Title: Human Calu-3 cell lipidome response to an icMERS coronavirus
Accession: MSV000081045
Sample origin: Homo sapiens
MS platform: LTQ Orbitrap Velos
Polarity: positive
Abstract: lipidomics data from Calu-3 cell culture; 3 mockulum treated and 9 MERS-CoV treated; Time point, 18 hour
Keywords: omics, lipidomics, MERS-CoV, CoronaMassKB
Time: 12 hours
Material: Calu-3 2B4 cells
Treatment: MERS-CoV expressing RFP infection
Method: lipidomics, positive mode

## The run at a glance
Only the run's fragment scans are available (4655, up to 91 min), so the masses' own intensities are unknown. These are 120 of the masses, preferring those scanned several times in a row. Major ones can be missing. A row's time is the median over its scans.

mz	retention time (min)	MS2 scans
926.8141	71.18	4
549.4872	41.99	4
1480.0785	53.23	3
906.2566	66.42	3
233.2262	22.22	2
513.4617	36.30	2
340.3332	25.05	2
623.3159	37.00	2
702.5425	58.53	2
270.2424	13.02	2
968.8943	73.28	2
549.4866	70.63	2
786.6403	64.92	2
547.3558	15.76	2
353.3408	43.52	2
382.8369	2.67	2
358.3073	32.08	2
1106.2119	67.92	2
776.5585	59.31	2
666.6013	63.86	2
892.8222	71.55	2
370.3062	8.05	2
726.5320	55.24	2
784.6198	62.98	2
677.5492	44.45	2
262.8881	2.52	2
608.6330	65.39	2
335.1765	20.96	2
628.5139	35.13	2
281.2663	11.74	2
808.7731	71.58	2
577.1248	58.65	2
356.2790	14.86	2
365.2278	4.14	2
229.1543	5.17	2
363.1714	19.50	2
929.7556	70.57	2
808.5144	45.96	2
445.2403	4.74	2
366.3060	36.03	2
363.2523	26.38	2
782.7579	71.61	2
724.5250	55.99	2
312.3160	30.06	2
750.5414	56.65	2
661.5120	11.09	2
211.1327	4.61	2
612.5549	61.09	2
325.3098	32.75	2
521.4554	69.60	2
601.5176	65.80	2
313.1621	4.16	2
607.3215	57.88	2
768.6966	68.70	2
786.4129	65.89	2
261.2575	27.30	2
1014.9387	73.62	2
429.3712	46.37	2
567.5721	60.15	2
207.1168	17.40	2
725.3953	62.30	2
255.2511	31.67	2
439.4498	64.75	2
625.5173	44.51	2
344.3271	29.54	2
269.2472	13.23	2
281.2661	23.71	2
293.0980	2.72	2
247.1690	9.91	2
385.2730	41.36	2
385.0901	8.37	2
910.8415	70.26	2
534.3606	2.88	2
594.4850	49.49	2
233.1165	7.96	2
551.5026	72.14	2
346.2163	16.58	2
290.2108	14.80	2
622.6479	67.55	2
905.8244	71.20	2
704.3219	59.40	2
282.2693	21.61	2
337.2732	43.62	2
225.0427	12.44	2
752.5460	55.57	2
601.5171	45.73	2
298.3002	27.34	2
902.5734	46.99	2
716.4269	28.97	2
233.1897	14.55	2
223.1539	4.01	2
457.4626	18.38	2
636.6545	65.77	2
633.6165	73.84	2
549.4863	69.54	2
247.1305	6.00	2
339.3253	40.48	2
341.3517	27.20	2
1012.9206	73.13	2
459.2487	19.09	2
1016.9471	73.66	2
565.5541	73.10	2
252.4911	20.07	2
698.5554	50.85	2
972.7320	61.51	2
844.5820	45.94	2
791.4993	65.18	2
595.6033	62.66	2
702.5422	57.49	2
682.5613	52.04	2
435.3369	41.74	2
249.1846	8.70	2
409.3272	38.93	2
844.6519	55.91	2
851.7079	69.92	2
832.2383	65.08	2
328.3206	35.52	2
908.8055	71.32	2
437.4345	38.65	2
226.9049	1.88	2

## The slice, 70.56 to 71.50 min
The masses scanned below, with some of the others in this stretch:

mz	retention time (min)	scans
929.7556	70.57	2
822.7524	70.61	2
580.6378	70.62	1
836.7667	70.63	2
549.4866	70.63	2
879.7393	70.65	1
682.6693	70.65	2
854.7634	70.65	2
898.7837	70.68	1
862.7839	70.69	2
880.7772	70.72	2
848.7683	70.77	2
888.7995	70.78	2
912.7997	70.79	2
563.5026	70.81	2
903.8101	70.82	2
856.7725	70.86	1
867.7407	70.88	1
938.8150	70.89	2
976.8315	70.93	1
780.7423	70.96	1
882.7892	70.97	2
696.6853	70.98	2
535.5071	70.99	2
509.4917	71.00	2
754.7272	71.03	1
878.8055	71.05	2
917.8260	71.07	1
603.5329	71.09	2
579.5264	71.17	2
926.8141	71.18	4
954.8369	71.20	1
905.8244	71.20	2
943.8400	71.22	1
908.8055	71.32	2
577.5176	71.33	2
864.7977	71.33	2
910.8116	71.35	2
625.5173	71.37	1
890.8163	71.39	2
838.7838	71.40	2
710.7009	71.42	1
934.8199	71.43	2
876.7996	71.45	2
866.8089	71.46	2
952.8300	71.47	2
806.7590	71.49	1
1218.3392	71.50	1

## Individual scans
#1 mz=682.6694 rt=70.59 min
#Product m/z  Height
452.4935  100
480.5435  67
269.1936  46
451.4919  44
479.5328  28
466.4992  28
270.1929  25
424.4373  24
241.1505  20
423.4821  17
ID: Best ion formula, uncertain: C43H88NO4+.

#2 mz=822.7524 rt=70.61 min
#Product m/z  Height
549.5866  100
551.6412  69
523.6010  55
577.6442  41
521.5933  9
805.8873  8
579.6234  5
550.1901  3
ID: Best ion formula, uncertain: C51H100NO6+.

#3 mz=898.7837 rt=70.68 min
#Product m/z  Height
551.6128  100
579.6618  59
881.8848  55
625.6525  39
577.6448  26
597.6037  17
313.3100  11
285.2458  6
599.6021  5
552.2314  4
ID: Best ion formula, uncertain: C57H104NO6+.
Fragment ions:
  625.6525 = C44H83N+•
  551.6128 = C38H79O+
  313.3100 = C20H41O2+

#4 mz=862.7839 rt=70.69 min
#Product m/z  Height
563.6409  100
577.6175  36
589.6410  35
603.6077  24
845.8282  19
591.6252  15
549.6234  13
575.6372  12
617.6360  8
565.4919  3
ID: Best ion formula, uncertain: C54H104NO6+.

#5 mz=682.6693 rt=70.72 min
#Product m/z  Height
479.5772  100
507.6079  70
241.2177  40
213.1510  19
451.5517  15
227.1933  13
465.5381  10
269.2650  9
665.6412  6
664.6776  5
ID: Best ion formula, uncertain: C43H88NO4+.

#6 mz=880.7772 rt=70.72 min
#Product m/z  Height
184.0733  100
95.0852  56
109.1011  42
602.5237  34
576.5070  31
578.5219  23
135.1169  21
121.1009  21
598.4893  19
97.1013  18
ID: Small ions: 135.1169 C10H15+, 121.1009 C9H13+, 109.1011 C8H13+, 97.1013 C7H13+, 95.0852 C7H11+. No confident formula. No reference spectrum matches.

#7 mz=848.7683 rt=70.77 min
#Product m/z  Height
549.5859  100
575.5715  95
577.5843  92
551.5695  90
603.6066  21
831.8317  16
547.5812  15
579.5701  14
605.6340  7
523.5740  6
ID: Best ion formula, uncertain: C53H102NO6+. This scan alone may not settle the call.

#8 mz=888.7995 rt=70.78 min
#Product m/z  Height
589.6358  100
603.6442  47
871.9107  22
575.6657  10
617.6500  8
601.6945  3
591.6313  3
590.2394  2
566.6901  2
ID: Best ion formula, uncertain: C56H106NO6+.

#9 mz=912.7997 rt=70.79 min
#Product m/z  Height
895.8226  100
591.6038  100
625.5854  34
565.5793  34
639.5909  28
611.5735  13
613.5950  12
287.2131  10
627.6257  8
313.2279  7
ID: Best ion formula, uncertain: C58H106NO6+.

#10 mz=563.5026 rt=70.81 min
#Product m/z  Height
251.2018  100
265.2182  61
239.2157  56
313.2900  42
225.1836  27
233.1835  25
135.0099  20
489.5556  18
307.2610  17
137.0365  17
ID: Best ion formula, uncertain: C36H67O4+.

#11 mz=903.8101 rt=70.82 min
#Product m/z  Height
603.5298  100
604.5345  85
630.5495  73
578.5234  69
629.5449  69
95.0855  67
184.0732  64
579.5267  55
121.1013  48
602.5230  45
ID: Small ions: 121.1013 C9H13+, 95.0855 C7H11+. No confident formula. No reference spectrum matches. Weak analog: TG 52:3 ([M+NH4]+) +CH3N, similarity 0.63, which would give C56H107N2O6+.

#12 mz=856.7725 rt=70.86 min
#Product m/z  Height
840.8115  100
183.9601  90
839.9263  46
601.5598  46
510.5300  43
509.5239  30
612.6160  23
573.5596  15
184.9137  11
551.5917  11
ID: Best ion formula, uncertain: C55H102NO5+. This scan alone may not settle the call. Some main peaks are unassigned, so the spectrum may be mixed.

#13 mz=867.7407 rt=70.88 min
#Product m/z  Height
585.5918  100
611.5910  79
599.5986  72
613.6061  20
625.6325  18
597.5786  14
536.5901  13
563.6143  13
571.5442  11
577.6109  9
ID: Likely formula C54H100O6 ([M+Na]+, ion C54H100NaO6+). Class: Glycerolipids. This scan alone may not settle the call.
Fragment ions:
  599.5986 = C38H79O4+
  585.5918 = C39H78NaO+
  563.6143 = C39H79O+

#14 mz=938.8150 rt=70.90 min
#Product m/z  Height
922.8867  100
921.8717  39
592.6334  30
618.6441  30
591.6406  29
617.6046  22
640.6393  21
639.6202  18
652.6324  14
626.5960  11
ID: Best ion formula, uncertain: C60H108NO6+.

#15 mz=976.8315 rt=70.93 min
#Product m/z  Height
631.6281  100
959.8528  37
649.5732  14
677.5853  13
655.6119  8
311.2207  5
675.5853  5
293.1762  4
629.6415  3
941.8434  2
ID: Best ion formula, uncertain: C63H110NO6+. This scan alone may not settle the call.
Fragment ions:
  677.5853 = C46H77O3+
  311.2207 = C18H31O4+

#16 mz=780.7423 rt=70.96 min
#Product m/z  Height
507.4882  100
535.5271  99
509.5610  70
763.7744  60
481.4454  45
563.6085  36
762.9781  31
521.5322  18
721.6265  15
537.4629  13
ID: Best ion formula, uncertain: C49H98NO5+.

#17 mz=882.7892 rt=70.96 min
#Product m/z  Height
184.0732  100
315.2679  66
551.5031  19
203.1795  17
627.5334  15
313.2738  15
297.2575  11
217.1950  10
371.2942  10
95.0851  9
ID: Small ions: 95.0851 C7H11+. No confident formula. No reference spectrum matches.

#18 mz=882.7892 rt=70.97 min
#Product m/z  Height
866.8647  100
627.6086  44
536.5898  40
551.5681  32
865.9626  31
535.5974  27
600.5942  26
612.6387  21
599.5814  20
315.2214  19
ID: Best ion formula, uncertain: C57H104NO5+. This scan alone may not settle the call.

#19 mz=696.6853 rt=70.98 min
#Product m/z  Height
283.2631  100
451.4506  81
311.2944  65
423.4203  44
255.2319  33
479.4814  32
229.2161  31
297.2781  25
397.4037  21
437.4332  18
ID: [M+NH4]+ of C44H86O4; a weak lead is dinonadecan-9-yl hexanedioate, CCCCCCCCCCC(CCCCCCCC)OC(=O)CCCCC(=O)OC(CCCCCCCC)CCCCCCCCCC or something close to it.
Fragment ions:
  479.4814 = C32H63O2+
  451.4506 = C30H59O2+
  437.4332 = C29H57O2+
  423.4203 = C28H55O2+
  397.4037 = C26H53O2+
  311.2944 = C20H39O2+
  297.2781 = C19H37O2+
  283.2631 = C18H35O2+
  255.2319 = C16H31O2+
  229.2161 = C14H29O2+

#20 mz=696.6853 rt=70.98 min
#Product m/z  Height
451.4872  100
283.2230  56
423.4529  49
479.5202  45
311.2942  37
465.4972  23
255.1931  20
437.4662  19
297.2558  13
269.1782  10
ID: Best ion formula, uncertain: C44H90NO4+.
Fragment ions:
  479.5202 = C33H67O+
  451.4872 = C31H63O+
  311.2942 = C20H39O2+

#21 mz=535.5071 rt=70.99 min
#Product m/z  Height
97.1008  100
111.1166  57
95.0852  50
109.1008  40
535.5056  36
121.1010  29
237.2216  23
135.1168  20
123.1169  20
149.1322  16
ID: Best ion formula, uncertain: C35H67O3+.
Fragment ions:
  535.5056 = C35H67O3+ (precursor)
  237.2216 = C16H29O+
  149.1322 = C11H17+
  135.1168 = C10H15+
  123.1169 = C9H15+
  121.1010 = C9H13+
  111.1166 = C8H15+
  109.1008 = C8H13+
  97.1008 = C7H13+
  95.0852 = C7H11+

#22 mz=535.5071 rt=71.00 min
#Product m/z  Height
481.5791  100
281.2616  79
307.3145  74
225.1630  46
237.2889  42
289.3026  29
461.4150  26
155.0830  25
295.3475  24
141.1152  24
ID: No confident formula. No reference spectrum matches.

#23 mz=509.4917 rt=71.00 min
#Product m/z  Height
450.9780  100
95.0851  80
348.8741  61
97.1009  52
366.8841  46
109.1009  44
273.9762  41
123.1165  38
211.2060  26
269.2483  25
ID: Small ions: 123.1165 C9H15+, 109.1009 C8H13+, 97.1009 C7H13+, 95.0851 C7H11+. No confident formula. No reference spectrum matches.

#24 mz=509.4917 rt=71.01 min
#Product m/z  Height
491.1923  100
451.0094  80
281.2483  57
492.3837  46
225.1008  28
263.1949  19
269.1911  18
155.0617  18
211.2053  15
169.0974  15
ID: Small ions: 169.0974 C8H13N2O2+. No confident formula. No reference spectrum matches.

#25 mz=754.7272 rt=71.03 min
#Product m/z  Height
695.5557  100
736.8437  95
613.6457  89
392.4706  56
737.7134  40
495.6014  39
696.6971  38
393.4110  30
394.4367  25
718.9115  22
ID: Best ion formula, uncertain: C47H96NO5+. This scan alone may not settle the call.

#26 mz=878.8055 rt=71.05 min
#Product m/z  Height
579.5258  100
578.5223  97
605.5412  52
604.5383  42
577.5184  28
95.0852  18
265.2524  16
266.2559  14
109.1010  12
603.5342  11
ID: Small ions: 109.1010 C8H13+, 95.0852 C7H11+. No confident formula. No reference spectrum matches.

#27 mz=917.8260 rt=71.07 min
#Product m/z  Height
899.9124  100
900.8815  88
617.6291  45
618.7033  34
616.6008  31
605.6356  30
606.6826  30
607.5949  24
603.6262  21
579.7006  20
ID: Best ion formula, uncertain: C57H109N2O6+. This scan alone may not settle the call.

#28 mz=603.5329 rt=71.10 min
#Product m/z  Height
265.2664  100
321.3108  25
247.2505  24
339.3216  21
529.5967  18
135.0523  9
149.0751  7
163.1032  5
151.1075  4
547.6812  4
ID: Composition C39H71O4+; not identified further. This scan alone may not settle the call. Some main peaks are unassigned, so the spectrum may be mixed.

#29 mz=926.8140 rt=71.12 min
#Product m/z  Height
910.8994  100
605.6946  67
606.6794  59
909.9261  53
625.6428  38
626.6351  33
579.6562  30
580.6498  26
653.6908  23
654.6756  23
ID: Best ion formula, uncertain: C59H108NO6+.

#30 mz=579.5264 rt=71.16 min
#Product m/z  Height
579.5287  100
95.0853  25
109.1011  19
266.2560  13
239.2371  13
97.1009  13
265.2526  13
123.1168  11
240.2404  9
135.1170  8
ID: Small ions: 135.1170 C10H15+, 123.1168 C9H15+, 109.1011 C8H13+, 97.1009 C7H13+, 95.0853 C7H11+. No confident formula. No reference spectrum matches.

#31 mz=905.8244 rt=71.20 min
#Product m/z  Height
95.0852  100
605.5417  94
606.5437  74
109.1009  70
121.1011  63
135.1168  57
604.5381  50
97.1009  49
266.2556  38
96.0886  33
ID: Best ion formula, uncertain: C56H109N2O6+. This ion alone may not settle the call.
Fragment ions:
  606.5437 = C38H72NO4+
  135.1168 = C10H15+
  121.1011 = C9H13+
  109.1009 = C8H13+
  97.1009 = C7H13+
  95.0852 = C7H11+

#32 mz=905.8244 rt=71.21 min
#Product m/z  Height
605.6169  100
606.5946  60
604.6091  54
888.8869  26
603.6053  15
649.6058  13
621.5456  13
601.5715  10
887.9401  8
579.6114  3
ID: Best ion formula, uncertain: C56H109N2O6+. This ion alone may not settle the call.

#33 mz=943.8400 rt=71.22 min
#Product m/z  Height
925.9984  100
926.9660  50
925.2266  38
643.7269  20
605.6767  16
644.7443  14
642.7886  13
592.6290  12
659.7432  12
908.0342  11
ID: Best ion formula, uncertain: C59H111N2O6+. This ion alone may not settle the call.

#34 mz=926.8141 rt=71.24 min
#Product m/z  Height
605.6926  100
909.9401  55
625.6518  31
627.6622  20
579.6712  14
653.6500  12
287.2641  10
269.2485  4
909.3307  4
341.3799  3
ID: Best ion formula, uncertain: C59H108NO6+.

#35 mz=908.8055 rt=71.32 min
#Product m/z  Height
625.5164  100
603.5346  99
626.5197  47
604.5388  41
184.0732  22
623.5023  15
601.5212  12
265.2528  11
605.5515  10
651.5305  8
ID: Best ion formula, uncertain: C59H106NO5+. This ion alone may not settle the call.
Fragment ions:
  625.5164 = C41H69O4+
  623.5023 = C41H67O4+
  605.5515 = C39H73O4+
  603.5346 = C39H71O4+
  601.5212 = C39H69O4+
  265.2528 = C18H33O+

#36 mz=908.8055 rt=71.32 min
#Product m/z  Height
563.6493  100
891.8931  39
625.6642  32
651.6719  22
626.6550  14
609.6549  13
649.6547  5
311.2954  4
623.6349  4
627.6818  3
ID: Best ion formula, uncertain: C59H106NO5+. This ion alone may not settle the call.
Fragment ions:
  625.6642 = C45H85+
  623.6349 = C41H83O3+
  609.6549 = C41H85O2+
  563.6493 = C40H83+
  311.2954 = C20H39O2+

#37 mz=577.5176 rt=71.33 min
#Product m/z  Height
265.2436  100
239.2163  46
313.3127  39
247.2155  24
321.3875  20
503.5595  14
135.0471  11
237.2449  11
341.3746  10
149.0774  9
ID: Composition C37H69O4+; not identified further. This scan alone may not settle the call. Some main peaks are unassigned, so the spectrum may be mixed.

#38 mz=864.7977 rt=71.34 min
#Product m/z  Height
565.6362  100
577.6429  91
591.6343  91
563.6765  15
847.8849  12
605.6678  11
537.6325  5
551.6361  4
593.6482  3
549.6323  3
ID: Best ion formula, uncertain: C54H106NO6+. This scan alone may not settle the call.

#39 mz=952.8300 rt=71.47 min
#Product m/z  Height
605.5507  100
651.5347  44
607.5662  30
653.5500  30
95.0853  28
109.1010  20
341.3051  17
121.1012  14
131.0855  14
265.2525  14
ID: triacylglycerol; TG 58:6; C61H106O6; [M+NH4]+.
Fragment ions:
  653.5500 = C43H73O4+
  651.5347 = C43H71O4+
  607.5662 = C39H75O4+
  605.5507 = C39H73O4+
  341.3051 = C21H41O3+
  265.2525 = C18H33O+
  131.0855 = C10H11+
  121.1012 = C9H13+
  109.1010 = C8H13+
  95.0853 = C7H11+

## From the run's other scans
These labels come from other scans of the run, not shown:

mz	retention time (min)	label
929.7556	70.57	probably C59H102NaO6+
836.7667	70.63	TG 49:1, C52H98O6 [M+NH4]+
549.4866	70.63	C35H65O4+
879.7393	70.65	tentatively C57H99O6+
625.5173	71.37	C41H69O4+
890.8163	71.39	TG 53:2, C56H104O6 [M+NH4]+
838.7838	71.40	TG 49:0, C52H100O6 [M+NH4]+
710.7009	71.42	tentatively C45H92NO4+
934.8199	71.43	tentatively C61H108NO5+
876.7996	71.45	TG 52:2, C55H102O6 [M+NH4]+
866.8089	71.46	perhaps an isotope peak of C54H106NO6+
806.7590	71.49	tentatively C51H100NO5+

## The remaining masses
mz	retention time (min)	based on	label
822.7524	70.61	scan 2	tentatively C51H100NO6+
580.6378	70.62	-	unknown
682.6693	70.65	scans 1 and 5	tentatively C43H88NO4+
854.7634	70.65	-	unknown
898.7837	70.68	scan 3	tentatively C57H104NO6+
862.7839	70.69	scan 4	tentatively C54H104NO6+
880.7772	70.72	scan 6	unknown
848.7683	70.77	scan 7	tentatively C53H102NO6+
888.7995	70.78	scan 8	tentatively C56H106NO6+
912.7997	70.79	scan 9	tentatively C58H106NO6+
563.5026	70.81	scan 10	tentatively C36H67O4+
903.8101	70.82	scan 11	unknown
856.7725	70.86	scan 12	tentatively C55H102NO5+ (the spectrum may be mixed)
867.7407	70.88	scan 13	probably C54H100O6 [M+Na]+
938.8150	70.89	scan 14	tentatively C60H108NO6+
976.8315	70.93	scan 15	tentatively C63H110NO6+
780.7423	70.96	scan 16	tentatively C49H98NO5+
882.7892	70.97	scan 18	tentatively C57H104NO5+
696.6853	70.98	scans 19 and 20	tentatively dinonadecan-9-yl hexanedioate or an isomer, C44H86O4 [M+NH4]+
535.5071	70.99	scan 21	tentatively C35H67O3+
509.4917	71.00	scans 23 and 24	unknown
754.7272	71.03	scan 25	tentatively C47H96NO5+
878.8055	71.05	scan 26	unknown
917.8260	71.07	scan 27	tentatively C57H109N2O6+
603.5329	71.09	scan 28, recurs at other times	probably C39H71O4+ (the spectrum may be mixed) (perhaps background, or a peak's tail)
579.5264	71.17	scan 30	unknown
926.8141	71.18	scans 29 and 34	tentatively C59H108NO6+
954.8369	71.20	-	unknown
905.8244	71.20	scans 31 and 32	tentatively C56H109N2O6+
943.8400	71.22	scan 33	tentatively C59H111N2O6+
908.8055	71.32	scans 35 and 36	tentatively C59H106NO5+
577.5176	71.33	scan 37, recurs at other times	probably C37H69O4+ (the spectrum may be mixed) (perhaps background, or a peak's tail)
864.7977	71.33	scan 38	tentatively C54H106NO6+
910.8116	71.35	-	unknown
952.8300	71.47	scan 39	TG 58:6, C61H106O6 [M+NH4]+
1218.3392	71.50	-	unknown